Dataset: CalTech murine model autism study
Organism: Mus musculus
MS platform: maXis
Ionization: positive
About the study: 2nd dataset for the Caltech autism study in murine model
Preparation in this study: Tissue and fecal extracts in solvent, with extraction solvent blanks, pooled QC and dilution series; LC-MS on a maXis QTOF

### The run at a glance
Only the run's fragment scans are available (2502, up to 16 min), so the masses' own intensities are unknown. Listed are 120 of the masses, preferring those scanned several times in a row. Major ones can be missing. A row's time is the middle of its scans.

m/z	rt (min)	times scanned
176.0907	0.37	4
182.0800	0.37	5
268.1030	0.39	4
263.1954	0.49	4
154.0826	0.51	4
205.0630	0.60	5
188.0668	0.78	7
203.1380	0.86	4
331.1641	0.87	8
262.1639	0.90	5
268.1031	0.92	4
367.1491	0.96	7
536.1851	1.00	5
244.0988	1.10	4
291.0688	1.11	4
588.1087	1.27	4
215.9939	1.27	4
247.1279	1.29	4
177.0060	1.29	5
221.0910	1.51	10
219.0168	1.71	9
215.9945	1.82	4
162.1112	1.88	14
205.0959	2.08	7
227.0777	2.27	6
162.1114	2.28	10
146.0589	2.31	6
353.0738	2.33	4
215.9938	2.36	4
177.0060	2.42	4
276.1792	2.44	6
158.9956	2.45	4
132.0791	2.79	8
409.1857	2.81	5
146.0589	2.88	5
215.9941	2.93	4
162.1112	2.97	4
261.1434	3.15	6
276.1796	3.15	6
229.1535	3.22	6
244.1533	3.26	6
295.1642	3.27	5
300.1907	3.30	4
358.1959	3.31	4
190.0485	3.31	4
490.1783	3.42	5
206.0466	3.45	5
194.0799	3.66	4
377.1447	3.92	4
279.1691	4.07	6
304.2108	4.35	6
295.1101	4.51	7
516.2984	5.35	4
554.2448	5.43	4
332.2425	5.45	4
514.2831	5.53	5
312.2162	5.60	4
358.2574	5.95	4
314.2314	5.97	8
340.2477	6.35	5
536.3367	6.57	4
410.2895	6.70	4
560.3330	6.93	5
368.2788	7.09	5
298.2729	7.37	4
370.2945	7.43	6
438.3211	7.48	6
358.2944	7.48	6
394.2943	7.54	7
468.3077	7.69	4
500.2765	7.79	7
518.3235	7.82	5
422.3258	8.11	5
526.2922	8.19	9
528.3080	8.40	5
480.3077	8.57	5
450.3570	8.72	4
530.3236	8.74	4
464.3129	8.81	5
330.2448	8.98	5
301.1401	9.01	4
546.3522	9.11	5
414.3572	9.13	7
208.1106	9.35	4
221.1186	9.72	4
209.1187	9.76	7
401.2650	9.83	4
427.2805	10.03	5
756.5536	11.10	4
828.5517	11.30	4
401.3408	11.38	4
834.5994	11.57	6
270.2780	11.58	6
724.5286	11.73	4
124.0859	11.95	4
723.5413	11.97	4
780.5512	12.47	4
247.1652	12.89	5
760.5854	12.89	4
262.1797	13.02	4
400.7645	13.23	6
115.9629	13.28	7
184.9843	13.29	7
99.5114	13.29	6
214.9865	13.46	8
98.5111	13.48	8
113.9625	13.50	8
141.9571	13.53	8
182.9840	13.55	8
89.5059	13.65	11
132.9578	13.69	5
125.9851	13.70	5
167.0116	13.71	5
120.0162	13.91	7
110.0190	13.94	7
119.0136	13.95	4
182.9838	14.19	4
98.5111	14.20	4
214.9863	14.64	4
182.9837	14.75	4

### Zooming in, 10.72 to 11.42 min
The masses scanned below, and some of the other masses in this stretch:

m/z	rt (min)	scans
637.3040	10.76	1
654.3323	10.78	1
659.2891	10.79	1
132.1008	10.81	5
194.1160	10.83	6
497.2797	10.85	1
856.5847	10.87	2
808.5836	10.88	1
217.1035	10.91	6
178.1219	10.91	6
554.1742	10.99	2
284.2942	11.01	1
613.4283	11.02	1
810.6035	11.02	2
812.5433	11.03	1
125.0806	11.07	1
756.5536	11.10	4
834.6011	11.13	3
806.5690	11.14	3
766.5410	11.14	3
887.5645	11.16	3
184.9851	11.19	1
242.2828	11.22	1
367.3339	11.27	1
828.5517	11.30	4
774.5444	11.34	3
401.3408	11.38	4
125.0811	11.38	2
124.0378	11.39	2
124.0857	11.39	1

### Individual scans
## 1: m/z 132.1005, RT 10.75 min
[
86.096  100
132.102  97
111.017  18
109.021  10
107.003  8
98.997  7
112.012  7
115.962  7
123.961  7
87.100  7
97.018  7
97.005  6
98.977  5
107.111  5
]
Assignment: [M+H]+ of C6H13NO2; a weak lead is Leucine, CC(C)CC(N)C(=O)O or something close to it. Estimated probability 0.56. Likely class: Carboxylic acids and derivatives. A better scan would help confirm this.
Assigned peaks: 132.102 precursor; 86.096 C5H12N+

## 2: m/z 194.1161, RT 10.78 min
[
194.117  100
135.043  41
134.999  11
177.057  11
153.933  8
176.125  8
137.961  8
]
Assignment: Ion formula probably C11H16NO2+.

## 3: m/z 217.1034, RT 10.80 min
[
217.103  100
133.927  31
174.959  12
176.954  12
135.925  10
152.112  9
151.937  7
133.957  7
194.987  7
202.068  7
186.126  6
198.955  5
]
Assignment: Reads as inorganic or metal-containing ion. A better scan would help confirm this. Estimated probability 0.78.

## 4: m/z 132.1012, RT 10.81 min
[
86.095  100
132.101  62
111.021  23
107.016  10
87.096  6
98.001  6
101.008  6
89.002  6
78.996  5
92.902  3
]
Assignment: C6H14NO2+; most likely C6H13NO2 as [M+H]+. No structure assigned. A better scan would help confirm this. Estimated probability 0.93.
Ranked candidates for C6H13NO2 [M+H]+: Leucine, CC(C)CC(N)C(=O)O, p=45%; Isoleucine, CCC(C)C(N)C(=O)O, p=9%; not listed, p=46%
Assigned peaks: 132.101 precursor; 86.095 C5H12N+

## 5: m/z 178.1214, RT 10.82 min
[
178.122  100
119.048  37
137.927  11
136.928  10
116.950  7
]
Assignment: Ion formula probably C11H16NO+. Estimated probability 0.88.
Assigned peaks: 178.122 precursor; 119.048 C8H7O+

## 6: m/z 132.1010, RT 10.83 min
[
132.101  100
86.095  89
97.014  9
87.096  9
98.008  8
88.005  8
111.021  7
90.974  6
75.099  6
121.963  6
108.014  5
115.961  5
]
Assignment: [M+H]+ of C6H13NO2; a weak lead is Leucine, CC(C)CC(N)C(=O)O or something close to it. Estimated probability 0.55. Likely class: Carboxylic acids and derivatives. A better scan would help confirm this.
Assigned peaks: 132.101 precursor; 86.095 C5H12N+

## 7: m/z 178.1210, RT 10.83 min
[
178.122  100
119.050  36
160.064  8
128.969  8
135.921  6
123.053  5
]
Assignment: Composition C11H16NO+; not identified further. A better scan would help confirm this. Estimated probability 0.97.
Assigned peaks: 178.122 precursor; 119.050 C8H7O+

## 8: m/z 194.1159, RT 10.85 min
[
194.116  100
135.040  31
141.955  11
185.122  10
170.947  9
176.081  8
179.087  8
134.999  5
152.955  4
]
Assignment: Ion formula probably C11H16NO2+. A better scan would help confirm this.

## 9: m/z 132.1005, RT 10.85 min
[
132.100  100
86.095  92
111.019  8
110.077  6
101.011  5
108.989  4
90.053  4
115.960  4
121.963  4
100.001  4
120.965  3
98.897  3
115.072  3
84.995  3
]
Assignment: C6H14NO2+; most likely C6H13NO2 as [M+H]+. No structure assigned. Estimated probability 0.92. Likely class: Carboxylic acids and derivatives. A better scan would help confirm this.
Ranked candidates for C6H13NO2 [M+H]+: Leucine, CC(C)CC(N)C(=O)O, p=16%; Isoleucine, CCC(C)C(N)C(=O)O, p=3%; not listed, p=81%
Assigned peaks: 132.100 precursor; 90.053 C3H8NO2+; 86.095 C5H12N+

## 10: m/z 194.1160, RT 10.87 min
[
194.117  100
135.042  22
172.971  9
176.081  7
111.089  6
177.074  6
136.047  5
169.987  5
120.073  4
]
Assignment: Composition C11H16NO2+; not identified further. A better scan would help confirm this.

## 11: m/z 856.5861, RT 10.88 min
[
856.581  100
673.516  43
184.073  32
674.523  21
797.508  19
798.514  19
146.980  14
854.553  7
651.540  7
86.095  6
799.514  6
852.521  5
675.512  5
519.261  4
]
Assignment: A weak lead: PC 40:6, C48H84NO8P, [M+Na]+. Estimated probability 0.53.
Assigned peaks: 856.581 precursor; 797.508 C45H75NaO8P+; 146.980 C2H5NaO4P+; 86.095 C5H12N+

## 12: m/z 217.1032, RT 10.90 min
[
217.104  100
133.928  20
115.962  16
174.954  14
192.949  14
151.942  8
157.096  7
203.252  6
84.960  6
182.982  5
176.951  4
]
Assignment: Reads as inorganic or metal-containing ion. A better scan would help confirm this. Estimated probability 0.78.

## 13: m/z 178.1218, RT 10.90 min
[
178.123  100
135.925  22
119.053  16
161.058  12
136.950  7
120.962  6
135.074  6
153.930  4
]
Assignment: Composition C11H16NO+; not identified further. A better scan would help confirm this.

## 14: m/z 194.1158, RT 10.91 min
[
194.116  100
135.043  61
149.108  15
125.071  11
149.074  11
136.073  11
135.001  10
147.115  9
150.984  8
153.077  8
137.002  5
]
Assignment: Composition C11H16NO2+; not identified further. A better scan would help confirm this.

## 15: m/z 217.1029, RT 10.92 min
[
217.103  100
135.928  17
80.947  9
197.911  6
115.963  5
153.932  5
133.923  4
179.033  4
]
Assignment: Reads as inorganic or metal-containing ion. A better scan would help confirm this. Estimated probability 0.78.

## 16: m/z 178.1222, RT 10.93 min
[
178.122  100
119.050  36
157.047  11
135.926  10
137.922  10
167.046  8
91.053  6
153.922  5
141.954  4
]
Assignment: Composition C11H16NO+; not identified further. A better scan would help confirm this.

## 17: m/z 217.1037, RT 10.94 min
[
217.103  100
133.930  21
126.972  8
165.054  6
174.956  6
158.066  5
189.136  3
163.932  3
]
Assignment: Reads as inorganic or metal-containing ion. A better scan would help confirm this. Estimated probability 0.78.

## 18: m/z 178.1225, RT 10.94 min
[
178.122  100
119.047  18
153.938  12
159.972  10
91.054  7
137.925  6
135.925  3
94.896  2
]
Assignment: Composition C11H16NO+; not identified further.

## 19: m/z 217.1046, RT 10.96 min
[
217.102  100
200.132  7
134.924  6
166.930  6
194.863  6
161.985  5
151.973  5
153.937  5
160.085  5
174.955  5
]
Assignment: Reads as inorganic or metal-containing ion. A better scan would help confirm this. Estimated probability 0.78.

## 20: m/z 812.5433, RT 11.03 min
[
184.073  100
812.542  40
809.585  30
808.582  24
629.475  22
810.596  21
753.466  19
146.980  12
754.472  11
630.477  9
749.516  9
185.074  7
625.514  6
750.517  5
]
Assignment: C44H79NO10P+; most likely C44H78NO10P as [M+H]+. No structure assigned. A better scan would help confirm this. Estimated probability 0.73.
Assigned peaks: 812.542 precursor; 753.466 C41H70O10P+

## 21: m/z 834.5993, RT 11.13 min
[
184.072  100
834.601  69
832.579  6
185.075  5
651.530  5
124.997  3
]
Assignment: PC 40:6, C48H84NO8P, [M+H]+; phosphatidylcholine by its class-specific fragments. Only the total of carbons and double bonds is known.
Assigned peaks: 834.601 precursor; 184.072 C5H15NO4P+

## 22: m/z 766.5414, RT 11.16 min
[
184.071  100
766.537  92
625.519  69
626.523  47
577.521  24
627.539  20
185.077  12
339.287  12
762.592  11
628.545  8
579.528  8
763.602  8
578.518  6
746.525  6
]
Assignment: Ion formula probably C43H77NO8P+. Estimated probability 0.75.
Assigned peaks: 766.537 precursor; 626.523 C37H73NO4P+; 625.519 C41H69O4+; 339.287 C21H39O3+; 184.071 C5H15NO4P+

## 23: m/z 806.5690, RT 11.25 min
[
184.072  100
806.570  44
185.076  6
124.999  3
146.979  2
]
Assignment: C46H81NO8P+; most likely C46H80NO8P as [M+H]+. No structure assigned. Estimated probability 0.94. Likely class: Glycerophospholipids.
Assigned peaks: 806.570 precursor; 184.072 C5H15NO4P+

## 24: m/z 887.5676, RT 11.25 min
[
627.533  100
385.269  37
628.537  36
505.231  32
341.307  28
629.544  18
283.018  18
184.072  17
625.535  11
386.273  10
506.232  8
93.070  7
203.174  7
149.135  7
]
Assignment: A weak lead: PI 38:4, C47H83O13P, [M+H]+. Estimated probability 0.65.
Assigned peaks: 627.533 C41H71O4+; 283.018 C8H12O9P+; 93.070 C7H9+

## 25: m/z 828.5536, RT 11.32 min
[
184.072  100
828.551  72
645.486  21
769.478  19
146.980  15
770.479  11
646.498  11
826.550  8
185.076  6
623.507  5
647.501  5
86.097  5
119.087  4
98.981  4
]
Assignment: Ion formula probably C46H80NNaO8P+. Estimated probability 0.63. Likely class: Glycerophospholipids.
Assigned peaks: 828.551 precursor; 769.478 C43H71NaO8P+; 146.980 C2H5NaO4P+; 86.097 C5H12N+

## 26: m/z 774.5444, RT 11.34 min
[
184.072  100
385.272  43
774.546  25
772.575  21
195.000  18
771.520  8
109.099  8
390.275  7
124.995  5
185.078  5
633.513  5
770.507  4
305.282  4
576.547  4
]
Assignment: Ion formula probably C45H77NO7P+. Estimated probability 0.80. Likely class: Glycerophospholipids.
Assigned peaks: 774.546 precursor; 185.078 C9H13O4+; 184.072 C5H15NO4P+; 109.099 C8H13+

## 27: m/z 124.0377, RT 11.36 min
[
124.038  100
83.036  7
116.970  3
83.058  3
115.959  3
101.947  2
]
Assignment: Composition C6H6NO2+; not identified further. A better scan would help confirm this.

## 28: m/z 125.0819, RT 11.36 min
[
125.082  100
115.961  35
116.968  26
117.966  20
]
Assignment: Ion formula probably C5H9N4+. A better scan would help confirm this.

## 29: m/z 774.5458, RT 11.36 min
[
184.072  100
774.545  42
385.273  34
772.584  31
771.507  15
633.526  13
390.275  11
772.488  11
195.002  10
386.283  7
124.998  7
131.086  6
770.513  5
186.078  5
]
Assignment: Ion formula probably C45H77NO7P+. Estimated probability 0.80. Likely class: Glycerophospholipids.
Assigned peaks: 774.545 precursor; 386.283 C28H36N+; 195.002 C5H8O6P+; 184.072 C5H15NO4P+; 131.086 C10H11+; 124.998 C2H6O4P+

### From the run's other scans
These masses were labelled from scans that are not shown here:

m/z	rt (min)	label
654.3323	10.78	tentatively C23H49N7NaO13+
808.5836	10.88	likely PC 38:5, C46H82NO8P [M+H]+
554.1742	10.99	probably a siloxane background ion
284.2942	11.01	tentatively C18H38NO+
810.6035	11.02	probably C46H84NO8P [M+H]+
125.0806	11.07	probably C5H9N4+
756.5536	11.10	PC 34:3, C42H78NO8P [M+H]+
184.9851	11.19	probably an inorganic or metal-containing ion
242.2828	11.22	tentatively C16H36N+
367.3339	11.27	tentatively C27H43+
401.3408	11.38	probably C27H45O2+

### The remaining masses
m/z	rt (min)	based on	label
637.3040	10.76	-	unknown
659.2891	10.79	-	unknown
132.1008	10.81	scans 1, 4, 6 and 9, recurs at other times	tentatively Leucine or an isomer, C6H13NO2 [M+H]+ (perhaps background, or a peak's tail)
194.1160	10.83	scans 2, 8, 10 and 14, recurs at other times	tentatively C11H16NO2+ (perhaps background, or a peak's tail)
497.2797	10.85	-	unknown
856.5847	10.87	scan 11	tentatively PC 40:6, C48H84NO8P [M+Na]+
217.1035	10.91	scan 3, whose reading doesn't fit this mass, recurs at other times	unknown (perhaps background, or a peak's tail)
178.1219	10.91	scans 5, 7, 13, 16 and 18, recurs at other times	tentatively C11H16NO+ (perhaps background, or a peak's tail)
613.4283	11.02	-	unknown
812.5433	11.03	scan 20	probably C44H78NO10P [M+H]+
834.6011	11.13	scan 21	PC 40:6, C48H84NO8P [M+H]+
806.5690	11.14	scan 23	probably C46H80NO8P [M+H]+
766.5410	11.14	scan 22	tentatively C43H77NO8P+
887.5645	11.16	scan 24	tentatively PI 38:4, C47H83O13P [M+H]+
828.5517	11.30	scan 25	tentatively C46H80NNaO8P+
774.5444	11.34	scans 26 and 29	tentatively C45H77NO7P+
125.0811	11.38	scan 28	tentatively C5H9N4+
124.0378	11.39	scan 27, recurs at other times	probably C6H6NO2+ (perhaps background, or a peak's tail)
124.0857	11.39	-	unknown